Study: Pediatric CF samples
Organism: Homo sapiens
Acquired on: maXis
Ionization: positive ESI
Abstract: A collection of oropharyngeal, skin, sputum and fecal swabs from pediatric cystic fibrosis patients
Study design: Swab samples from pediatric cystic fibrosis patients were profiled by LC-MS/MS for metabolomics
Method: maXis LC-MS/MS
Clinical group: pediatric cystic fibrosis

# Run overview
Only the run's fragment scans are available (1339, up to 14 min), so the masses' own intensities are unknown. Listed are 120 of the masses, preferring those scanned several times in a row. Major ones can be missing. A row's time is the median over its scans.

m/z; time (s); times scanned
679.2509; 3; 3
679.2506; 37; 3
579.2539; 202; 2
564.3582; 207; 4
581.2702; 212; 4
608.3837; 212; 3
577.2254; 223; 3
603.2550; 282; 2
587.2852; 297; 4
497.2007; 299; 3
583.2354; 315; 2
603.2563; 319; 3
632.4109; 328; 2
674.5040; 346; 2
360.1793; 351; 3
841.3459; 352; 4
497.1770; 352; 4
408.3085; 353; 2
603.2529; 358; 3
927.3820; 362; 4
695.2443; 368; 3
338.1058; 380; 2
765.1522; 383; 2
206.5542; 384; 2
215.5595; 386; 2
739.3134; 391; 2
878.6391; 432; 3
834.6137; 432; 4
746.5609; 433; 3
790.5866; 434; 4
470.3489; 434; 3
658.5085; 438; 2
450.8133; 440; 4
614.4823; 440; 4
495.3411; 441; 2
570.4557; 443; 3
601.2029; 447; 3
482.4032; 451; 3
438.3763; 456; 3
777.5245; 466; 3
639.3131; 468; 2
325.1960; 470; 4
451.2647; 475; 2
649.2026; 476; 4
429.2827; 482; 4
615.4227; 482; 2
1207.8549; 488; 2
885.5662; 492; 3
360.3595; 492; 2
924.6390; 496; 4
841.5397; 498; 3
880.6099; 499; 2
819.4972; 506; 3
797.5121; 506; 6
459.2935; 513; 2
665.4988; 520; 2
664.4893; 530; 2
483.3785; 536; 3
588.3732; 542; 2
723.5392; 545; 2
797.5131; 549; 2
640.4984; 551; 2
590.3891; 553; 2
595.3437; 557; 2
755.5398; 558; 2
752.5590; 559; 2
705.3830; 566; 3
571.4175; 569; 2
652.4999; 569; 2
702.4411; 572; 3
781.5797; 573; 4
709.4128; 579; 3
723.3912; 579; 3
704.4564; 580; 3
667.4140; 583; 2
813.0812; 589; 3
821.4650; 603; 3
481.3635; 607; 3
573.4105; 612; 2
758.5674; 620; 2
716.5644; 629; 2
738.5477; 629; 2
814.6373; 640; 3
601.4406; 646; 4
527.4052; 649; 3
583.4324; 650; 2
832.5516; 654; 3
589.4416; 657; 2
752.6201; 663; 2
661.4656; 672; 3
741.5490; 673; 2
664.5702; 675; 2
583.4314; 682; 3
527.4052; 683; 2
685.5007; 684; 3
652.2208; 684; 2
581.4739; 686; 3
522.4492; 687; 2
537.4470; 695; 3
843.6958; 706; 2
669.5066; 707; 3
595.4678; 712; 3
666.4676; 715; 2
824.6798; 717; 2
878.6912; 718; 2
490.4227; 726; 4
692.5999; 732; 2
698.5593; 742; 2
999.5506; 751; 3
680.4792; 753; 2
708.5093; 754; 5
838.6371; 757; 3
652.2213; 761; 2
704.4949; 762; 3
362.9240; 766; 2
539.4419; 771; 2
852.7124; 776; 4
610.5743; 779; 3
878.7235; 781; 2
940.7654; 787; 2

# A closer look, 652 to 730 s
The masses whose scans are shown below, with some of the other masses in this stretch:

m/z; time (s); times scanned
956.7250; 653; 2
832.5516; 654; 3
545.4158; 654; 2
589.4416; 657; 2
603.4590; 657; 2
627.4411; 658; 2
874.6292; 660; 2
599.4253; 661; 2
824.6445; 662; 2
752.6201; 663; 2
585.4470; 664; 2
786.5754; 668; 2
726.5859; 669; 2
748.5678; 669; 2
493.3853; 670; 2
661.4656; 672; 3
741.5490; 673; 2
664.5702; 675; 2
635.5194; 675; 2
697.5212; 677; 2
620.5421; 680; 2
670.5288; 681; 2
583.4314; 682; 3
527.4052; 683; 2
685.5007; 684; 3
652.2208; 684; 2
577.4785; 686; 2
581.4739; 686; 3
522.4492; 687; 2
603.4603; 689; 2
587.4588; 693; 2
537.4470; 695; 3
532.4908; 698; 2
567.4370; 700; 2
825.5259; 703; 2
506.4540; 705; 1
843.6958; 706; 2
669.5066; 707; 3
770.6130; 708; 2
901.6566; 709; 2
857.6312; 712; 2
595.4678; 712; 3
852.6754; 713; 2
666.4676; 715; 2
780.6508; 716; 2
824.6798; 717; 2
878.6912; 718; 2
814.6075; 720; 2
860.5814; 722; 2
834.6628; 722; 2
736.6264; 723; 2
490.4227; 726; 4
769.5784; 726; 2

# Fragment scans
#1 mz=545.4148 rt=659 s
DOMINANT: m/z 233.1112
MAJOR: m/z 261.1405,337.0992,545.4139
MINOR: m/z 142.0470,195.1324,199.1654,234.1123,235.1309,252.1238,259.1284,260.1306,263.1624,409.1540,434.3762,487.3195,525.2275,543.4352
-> Ion formula probably C32H58NaO5+. A better scan would help confirm this. Much of the strong signal is not assigned to this ion.

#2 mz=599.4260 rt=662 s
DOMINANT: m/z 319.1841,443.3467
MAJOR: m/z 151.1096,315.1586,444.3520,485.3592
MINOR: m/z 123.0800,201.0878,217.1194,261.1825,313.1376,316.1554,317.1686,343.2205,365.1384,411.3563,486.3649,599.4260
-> Fragments with one fitting formula: 123.0800 C8H11O+.

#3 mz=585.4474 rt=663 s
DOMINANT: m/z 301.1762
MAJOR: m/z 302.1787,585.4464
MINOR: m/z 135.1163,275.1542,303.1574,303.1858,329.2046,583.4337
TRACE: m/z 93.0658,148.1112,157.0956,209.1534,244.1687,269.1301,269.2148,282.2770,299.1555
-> Ion formula probably C37H61O5+. A better scan would help confirm this. Much of the strong signal is not assigned to this ion.

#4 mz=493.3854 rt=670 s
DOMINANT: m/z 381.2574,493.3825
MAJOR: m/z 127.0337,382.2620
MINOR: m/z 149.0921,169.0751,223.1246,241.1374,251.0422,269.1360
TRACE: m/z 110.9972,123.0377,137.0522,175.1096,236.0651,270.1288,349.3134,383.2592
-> The ion is C28H54NaO5+. A better scan would help confirm this.

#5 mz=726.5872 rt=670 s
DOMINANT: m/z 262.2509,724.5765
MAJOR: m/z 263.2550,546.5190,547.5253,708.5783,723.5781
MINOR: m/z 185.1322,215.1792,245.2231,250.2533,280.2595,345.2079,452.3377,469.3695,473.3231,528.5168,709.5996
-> Likely formula C42H79NO8 ([M+H]+, ion C42H80NO8+).

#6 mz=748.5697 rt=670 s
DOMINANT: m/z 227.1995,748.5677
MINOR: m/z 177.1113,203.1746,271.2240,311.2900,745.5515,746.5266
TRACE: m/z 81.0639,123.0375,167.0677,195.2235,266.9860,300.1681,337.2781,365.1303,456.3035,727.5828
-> Comes out with scan 5, and together they fit one molecule, C42H79NO8, as [M+H]+ there and [M+Na]+ here. So this ion is probably C42H79NNaO8+.
Annotated peaks:
  748.5677 C42H79NNaO8+ precursor
  227.1995 C14H27O2+
  167.0677 C7H12NaO3+

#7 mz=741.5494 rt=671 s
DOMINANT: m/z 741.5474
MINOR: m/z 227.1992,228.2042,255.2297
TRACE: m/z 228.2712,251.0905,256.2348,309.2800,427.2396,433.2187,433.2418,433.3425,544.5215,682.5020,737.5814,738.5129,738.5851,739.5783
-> No confident match or formula.

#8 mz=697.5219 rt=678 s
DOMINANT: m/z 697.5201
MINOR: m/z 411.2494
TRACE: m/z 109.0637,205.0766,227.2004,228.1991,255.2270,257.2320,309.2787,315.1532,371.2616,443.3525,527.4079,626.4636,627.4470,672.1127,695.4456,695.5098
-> Ion formula probably C38H74NaO9+. Another ion of the same compound would help confirm this.

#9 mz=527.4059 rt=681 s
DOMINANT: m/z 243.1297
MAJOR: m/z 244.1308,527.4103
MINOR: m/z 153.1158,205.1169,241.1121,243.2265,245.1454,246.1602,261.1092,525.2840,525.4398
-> Ion formula probably C29H55N2O6+. A better scan would help confirm this. Much of the strong signal is not assigned to this ion.

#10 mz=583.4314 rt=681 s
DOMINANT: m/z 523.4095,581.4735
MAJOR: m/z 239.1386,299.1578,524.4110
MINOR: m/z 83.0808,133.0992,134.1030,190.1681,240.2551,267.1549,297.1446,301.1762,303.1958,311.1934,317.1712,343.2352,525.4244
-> Ion formula probably C35H60NaO5+. Another ion of the same compound would help confirm this.

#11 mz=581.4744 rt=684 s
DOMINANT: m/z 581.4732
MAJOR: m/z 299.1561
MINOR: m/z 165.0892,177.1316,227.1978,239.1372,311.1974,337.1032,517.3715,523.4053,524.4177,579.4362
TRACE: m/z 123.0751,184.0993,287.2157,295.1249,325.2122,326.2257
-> Ion formula probably C33H66NaO6+. Another ion of the same compound would help confirm this.

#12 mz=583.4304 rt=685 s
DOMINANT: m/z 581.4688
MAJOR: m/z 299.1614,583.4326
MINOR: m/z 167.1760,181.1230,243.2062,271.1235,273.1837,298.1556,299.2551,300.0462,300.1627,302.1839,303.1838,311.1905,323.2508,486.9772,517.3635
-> Ion formula probably C35H60NaO5+. Another ion of the same compound would help confirm this. Much of the strong signal is not assigned to this ion.

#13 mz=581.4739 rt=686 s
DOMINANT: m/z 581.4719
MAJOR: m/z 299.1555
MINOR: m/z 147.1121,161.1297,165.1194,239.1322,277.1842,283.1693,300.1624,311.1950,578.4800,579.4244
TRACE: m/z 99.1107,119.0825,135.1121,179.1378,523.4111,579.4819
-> Ion formula probably C33H66NaO6+. Another ion of the same compound would help confirm this.

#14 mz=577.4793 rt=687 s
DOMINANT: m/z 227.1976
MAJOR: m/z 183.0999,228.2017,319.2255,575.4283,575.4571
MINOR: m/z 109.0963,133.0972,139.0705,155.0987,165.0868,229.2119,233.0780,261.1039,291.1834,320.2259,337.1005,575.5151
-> Ion formula probably C36H65O5+. The call may need more than this one scan. Much of the strong signal is not assigned to this ion.

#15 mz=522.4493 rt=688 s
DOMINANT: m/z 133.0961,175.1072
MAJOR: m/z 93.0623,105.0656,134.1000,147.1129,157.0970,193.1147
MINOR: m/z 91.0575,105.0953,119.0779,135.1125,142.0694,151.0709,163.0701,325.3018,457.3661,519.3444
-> Ion formula probably C32H60NO4+. A better scan would help confirm this. Much of the strong signal is not assigned to this ion.

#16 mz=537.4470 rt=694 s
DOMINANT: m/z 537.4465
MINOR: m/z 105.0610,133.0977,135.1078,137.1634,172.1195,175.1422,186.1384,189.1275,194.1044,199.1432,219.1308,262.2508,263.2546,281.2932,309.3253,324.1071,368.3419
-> Ion formula probably C31H62NaO5+. Another ion of the same compound would help confirm this.

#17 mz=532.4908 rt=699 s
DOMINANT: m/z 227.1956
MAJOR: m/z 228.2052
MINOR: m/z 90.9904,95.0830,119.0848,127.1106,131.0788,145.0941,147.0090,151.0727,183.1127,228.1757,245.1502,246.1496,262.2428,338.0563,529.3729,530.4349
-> The ion is C31H66NO5+. A better scan would help confirm this. Much of the strong signal is not assigned to this ion.

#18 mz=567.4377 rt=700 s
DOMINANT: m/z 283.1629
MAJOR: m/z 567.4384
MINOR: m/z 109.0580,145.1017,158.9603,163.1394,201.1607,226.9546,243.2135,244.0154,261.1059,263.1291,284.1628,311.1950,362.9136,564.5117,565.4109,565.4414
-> Ion formula probably C37H59O4+. A better scan would help confirm this. Much of the strong signal is not assigned to this ion.

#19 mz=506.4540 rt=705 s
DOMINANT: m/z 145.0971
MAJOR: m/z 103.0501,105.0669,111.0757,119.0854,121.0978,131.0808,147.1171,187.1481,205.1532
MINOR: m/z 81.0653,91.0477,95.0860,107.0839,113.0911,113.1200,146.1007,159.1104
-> Fragments with one fitting formula: 147.1171 C11H15+, 131.0808 C5H11N2O2+, 119.0854 C9H11+, 103.0501 C3H7N2O2+, 95.0860 C7H11+.

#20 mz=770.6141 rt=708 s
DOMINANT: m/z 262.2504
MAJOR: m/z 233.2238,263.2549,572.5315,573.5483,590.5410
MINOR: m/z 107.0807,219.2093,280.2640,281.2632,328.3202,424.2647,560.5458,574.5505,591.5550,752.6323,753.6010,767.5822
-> The ion is C44H84NO9+. A better scan would help confirm this.

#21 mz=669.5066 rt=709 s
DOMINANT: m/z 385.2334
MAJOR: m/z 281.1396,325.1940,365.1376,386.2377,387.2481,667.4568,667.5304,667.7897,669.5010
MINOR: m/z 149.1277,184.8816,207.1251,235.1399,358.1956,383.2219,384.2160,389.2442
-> Ion formula probably C42H69O6+. A better scan would help confirm this. Much of the strong signal is not assigned to this ion.

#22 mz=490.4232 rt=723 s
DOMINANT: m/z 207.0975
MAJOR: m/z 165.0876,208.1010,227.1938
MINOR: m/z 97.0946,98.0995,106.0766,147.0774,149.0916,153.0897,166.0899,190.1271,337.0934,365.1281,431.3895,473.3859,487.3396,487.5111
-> The ion is C31H56NO3+. A better scan would help confirm this. Much of the strong signal is not assigned to this ion.

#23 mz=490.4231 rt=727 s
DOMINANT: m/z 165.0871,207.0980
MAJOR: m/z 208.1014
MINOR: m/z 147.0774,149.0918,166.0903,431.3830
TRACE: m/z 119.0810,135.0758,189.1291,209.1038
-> The ion is C31H56NO3+. A better scan would help confirm this. Much of the strong signal is not assigned to this ion.

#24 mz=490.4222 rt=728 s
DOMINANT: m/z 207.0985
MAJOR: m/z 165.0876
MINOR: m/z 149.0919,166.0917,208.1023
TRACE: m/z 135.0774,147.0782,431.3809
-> Ion formula probably C31H56NO3+. A better scan would help confirm this. Much of the strong signal is not assigned to this ion.

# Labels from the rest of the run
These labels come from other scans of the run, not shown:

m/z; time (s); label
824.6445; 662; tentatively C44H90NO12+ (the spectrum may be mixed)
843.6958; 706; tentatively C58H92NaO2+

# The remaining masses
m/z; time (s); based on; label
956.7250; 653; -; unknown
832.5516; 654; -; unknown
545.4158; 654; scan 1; tentatively C32H58NaO5+ (the spectrum may be mixed)
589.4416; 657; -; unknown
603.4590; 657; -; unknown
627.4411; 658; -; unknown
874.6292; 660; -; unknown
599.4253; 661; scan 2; unknown
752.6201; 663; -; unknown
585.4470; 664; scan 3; tentatively C37H61O5+ (the spectrum may be mixed)
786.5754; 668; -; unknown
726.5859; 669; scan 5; probably C42H79NO8 [M+H]+
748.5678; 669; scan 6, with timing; probably [M+Na]+ of the molecule that gives 726.5859 (C42H79NO8)
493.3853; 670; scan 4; probably C28H54NaO5+
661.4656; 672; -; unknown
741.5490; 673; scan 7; unknown
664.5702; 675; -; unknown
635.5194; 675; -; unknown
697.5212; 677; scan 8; tentatively C38H74NaO9+
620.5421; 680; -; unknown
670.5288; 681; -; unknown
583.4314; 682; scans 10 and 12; tentatively C35H60NaO5+
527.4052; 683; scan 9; tentatively C29H55N2O6+ (the spectrum may be mixed)
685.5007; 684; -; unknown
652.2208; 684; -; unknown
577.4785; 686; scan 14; tentatively C36H65O5+ (the spectrum may be mixed)
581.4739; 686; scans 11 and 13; tentatively C33H66NaO6+
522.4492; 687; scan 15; tentatively C32H60NO4+ (the spectrum may be mixed)
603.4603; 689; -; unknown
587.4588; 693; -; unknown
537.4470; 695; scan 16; tentatively C31H62NaO5+
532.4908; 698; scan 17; probably C31H66NO5+ (the spectrum may be mixed)
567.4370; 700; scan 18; tentatively C37H59O4+ (the spectrum may be mixed)
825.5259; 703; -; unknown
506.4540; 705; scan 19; unknown
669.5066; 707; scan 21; tentatively C42H69O6+ (the spectrum may be mixed)
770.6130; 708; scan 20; probably C44H84NO9+
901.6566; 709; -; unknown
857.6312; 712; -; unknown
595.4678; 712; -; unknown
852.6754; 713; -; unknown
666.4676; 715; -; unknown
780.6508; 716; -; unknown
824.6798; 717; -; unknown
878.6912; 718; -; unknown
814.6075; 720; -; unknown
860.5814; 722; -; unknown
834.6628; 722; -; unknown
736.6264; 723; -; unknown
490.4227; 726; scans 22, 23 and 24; probably C31H56NO3+ (the spectrum may be mixed)
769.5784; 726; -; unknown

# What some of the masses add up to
- At 669 s, 2 masses probably come from one molecule, C42H79NO8: 726.5859 [M+H]+ and 748.5678 [M+Na]+.